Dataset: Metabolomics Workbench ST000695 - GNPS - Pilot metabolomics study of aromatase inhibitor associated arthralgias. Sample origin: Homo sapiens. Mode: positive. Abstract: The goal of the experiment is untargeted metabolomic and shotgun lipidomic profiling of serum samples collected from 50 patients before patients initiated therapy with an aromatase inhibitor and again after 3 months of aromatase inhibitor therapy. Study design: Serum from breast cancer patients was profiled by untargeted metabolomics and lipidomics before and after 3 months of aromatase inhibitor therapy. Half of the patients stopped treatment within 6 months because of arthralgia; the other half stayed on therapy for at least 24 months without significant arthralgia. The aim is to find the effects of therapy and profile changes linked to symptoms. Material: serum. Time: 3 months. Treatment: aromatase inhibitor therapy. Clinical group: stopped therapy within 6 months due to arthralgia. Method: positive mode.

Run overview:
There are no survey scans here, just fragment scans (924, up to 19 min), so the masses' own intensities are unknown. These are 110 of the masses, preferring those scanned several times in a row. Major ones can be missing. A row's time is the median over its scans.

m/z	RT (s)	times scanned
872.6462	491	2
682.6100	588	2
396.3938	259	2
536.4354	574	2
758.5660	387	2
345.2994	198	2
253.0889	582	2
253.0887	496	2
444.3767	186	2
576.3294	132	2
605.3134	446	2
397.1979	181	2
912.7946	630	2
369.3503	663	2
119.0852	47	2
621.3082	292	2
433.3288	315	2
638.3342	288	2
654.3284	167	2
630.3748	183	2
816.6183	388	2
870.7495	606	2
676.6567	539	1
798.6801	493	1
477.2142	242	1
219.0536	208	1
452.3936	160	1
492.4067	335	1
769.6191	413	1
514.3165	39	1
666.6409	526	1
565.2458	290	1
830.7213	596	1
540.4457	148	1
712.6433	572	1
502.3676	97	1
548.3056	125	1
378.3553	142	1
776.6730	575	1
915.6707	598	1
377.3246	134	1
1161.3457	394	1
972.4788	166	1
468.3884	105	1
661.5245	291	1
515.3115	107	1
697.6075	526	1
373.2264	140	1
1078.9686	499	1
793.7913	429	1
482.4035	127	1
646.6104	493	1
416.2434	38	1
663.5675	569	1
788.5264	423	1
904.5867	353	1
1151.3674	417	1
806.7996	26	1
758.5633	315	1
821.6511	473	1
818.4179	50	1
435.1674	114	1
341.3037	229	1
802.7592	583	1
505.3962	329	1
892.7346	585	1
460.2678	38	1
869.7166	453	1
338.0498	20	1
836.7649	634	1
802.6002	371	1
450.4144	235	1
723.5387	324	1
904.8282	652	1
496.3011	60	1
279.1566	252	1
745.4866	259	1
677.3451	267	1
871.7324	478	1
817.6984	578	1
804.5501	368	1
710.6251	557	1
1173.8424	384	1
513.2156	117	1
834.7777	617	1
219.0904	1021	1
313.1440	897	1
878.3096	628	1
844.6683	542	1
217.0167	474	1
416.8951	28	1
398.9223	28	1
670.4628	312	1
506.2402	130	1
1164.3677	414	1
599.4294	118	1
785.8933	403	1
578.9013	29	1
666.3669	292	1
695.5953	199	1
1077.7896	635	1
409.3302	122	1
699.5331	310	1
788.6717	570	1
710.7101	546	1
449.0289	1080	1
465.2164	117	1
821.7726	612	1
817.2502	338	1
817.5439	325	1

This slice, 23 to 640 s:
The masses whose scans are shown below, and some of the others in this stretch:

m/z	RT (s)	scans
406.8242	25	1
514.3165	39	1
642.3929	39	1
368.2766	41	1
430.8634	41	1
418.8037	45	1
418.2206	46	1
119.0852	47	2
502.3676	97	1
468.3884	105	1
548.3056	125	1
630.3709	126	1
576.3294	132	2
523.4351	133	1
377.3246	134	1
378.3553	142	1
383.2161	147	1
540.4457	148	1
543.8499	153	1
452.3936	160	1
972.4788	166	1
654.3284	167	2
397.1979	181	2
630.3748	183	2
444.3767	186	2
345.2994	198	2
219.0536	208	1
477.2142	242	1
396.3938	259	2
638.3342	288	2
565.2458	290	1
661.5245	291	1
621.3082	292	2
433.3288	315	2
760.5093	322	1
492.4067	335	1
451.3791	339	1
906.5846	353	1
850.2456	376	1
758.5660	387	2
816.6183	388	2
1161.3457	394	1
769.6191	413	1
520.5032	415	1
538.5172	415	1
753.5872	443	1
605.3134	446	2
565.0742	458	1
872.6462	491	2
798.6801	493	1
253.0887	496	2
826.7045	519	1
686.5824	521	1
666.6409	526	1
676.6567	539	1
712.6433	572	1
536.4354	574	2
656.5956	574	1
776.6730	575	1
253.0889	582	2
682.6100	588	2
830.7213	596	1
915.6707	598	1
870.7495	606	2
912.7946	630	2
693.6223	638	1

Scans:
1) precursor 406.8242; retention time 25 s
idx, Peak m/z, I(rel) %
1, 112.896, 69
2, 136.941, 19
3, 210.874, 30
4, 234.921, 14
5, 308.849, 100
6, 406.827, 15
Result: Reads as inorganic or metal-containing ion. Estimated probability 0.80.

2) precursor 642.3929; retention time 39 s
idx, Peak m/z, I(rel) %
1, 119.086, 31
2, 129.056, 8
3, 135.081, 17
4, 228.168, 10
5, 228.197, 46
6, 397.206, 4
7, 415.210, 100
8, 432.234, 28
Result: By mass alone: 129.056 C6H9O3+, 119.086 C9H11+. Formula candidates: C32H56N3O10+, score 0.11.

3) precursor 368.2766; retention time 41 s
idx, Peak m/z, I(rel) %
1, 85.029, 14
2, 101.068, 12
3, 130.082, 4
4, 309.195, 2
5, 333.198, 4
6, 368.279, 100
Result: Tentative composition C21H38NO4+.

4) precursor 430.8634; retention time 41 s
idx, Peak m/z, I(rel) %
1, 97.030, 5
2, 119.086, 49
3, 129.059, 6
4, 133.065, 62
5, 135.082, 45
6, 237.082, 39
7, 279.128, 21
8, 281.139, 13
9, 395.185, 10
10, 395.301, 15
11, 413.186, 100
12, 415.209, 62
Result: By mass alone: 135.082 C9H11O+, 119.086 C9H11+.

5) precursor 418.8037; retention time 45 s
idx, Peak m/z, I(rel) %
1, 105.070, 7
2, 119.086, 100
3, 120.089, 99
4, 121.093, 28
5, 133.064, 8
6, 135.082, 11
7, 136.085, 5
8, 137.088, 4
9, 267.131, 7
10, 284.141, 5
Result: By mass alone: 119.086 C9H11+, 105.070 C8H9+.

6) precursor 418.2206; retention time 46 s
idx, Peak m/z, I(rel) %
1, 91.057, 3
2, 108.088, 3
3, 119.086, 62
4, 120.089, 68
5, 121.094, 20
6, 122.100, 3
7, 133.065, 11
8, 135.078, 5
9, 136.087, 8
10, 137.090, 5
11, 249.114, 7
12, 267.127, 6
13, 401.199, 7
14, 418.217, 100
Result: Mass differences fit NH3 to 401.199. By mass alone: 136.087 C7H10N3+, 119.086 C9H11+.

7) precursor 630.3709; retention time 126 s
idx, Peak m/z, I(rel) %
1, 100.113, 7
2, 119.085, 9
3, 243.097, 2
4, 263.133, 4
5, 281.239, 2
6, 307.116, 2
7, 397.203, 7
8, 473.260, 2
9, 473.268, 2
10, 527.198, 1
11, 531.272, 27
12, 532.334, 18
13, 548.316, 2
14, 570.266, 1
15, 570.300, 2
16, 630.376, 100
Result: By mass alone: 119.085 C9H11+, 100.113 C6H14N+.

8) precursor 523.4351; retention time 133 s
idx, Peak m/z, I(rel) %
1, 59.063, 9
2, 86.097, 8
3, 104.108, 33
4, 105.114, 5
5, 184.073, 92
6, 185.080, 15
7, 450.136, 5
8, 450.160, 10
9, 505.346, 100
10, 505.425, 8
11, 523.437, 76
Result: By mass alone: 104.108 C5H14NO+, 86.097 C5H12N+. Often a marker: 104.108 (choline); isomers are possible.

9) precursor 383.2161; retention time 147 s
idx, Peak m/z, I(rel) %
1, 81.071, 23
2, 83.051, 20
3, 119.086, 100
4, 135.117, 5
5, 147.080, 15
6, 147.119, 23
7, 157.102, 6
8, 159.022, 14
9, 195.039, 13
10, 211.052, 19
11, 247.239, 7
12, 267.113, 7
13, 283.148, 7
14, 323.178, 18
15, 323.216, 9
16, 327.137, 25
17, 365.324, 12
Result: By mass alone: 157.102 C12H13+, 135.117 C10H15+, 119.086 C9H11+.

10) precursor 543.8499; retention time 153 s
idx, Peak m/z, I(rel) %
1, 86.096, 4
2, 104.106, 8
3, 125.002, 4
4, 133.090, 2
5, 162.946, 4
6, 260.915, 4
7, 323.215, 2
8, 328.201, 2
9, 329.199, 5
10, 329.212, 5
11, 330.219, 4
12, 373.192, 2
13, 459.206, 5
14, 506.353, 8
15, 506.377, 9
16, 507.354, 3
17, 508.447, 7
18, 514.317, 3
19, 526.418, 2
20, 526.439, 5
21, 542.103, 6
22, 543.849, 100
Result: By mass alone: 104.106 C5H14NO+, 86.096 C5H12N+. Often a marker: 104.106 (choline), 86.096 (leucine or isoleucine immonium); isomers are possible.

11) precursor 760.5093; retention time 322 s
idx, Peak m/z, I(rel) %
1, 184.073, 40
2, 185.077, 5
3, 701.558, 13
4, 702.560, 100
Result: Tentative composition C40H75NO10P+.

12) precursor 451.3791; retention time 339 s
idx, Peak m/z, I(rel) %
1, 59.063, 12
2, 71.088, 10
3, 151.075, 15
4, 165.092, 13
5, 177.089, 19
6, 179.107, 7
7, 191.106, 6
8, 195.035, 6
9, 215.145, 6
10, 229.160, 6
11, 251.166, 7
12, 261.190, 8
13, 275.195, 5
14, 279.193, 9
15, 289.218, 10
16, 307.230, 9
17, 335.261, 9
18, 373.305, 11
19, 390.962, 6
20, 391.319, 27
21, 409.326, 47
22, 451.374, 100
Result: By mass alone: 165.092 C10H13O2+.

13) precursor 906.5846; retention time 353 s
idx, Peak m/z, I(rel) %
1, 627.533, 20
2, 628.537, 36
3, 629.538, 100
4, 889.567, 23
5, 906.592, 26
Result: Tentative composition C47H87NO13P+. The selected precursor is its M+2 isotope peak. Estimated probability 0.79.

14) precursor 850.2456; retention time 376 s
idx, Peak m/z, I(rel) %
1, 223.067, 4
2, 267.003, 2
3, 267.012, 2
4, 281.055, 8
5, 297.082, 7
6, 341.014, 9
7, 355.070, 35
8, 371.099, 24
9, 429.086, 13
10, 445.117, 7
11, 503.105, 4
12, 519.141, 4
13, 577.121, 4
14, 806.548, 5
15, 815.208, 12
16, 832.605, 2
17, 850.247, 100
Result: Reads as siloxane background ion. Estimated probability 0.95.

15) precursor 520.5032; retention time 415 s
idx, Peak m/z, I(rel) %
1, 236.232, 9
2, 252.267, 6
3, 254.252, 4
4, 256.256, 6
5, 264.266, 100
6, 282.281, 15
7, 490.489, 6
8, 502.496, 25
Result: Tentative composition C34H66NO2+. Another ion of the same compound would help confirm this.

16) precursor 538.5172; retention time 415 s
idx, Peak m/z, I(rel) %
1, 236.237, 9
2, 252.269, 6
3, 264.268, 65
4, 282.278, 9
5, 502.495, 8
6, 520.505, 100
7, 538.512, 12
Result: The fragments point to ceramide: Cer 18:1;O2/16:0, C34H67NO3, [M+H]+.
Annotated peaks:
236.237: C16H30N+
252.269: C17H34N+
264.268: C18H34N+

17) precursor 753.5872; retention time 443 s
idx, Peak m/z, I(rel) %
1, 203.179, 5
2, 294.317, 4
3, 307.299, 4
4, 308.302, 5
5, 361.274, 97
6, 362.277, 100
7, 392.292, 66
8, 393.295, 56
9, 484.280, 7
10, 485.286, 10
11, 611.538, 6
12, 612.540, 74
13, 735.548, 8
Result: Formula candidates: C43H82N2O6P+, score 0.22.

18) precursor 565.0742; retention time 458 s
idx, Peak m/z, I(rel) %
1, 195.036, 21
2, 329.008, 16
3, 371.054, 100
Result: Formula candidates: C24H22O14P+, score 0.11.

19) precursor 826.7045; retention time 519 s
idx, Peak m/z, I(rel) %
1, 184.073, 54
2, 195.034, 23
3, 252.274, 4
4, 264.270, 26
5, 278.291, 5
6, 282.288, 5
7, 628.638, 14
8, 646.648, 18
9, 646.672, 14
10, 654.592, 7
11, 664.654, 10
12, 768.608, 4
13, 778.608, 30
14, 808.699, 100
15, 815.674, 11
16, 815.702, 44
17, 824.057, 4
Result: Mass differences fit H2O to 808.699, C6H10O5 to 664.654, C6H12O6 to 646.648.

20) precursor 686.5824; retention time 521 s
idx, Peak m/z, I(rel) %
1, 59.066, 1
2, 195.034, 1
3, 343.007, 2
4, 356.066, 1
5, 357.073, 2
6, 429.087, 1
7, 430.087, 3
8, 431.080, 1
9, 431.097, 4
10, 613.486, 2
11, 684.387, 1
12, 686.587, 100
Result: Tentative composition C42H81KNO3+. Another ion of the same compound would help confirm this.

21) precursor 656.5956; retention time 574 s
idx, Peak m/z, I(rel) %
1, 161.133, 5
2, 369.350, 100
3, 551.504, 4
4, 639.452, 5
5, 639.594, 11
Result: Likely formula C43H74O3 ([M+NH4]+, ion C43H78NO3+). Estimated probability 0.74.
Annotated peaks:
161.133: C12H17+
369.350: C27H45+
639.594: C43H77NO2+•

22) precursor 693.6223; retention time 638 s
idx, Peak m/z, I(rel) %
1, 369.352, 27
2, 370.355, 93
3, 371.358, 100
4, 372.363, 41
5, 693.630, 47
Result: Formula candidates: C41H81N4O4+, score 0.17.

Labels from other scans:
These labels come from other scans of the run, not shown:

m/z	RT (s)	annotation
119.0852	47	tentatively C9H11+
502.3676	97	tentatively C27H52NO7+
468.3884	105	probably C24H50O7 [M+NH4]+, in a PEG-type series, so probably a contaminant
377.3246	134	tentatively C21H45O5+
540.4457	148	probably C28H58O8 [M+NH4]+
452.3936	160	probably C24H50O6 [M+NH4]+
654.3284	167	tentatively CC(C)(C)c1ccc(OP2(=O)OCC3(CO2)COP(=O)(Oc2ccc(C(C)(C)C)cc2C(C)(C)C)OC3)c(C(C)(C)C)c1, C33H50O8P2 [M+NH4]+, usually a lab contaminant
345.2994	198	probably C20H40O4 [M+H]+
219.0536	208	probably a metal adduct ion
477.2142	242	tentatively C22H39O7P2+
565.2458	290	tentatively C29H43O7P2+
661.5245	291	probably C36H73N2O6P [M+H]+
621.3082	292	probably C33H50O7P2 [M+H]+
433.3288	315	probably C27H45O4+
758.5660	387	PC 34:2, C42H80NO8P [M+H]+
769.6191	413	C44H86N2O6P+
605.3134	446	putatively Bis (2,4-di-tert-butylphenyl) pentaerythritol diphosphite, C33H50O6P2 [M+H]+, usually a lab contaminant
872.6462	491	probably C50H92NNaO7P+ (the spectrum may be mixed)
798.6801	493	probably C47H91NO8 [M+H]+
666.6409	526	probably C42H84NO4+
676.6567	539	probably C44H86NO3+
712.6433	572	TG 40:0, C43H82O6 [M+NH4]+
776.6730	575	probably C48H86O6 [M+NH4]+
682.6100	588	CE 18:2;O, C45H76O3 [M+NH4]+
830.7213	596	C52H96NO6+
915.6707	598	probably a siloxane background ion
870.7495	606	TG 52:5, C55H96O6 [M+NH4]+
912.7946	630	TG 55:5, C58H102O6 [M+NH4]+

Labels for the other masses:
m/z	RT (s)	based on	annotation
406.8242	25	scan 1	probably an inorganic or metal-containing ion
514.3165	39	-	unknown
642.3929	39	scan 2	unknown
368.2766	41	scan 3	tentatively C21H38NO4+
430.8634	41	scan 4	unknown
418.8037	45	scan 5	unknown
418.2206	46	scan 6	unknown
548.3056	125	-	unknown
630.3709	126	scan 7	unknown
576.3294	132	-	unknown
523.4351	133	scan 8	unknown
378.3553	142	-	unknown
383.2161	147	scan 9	unknown
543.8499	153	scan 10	unknown
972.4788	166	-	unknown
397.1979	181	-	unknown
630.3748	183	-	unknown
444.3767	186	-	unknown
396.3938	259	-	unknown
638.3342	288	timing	probably [M+NH4]+ of the molecule that gives 621.3082 (C33H50O7P2)
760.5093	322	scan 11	tentatively C40H75NO10P+
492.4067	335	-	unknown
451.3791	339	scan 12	unknown
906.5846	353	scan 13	perhaps an isotope peak of C47H87NO13P+
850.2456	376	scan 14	probably a siloxane background ion
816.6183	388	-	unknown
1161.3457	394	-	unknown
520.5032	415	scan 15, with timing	probably [M+H-H2O]+ of the molecule that gives 538.5172 (Cer 18:1;O2/16:0)
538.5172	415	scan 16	Cer 18:1;O2/16:0, C34H67NO3 [M+H]+
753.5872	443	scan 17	unknown
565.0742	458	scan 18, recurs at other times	unknown (perhaps background, or a peak's tail)
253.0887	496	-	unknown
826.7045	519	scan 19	unknown
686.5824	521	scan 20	tentatively C42H81KNO3+
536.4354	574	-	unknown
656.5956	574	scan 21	probably C43H74O3 [M+NH4]+
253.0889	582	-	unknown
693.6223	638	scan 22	unknown

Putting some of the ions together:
- At 292 s, 2 masses probably come from one molecule, C33H50O7P2: 621.3082 [M+H]+ and 638.3342 [M+NH4]+.
- At 415 s, 2 masses probably come from one molecule, Cer 18:1;O2/16:0 (C34H67NO3): 538.5172 [M+H]+ and 520.5032 [M+H-H2O]+.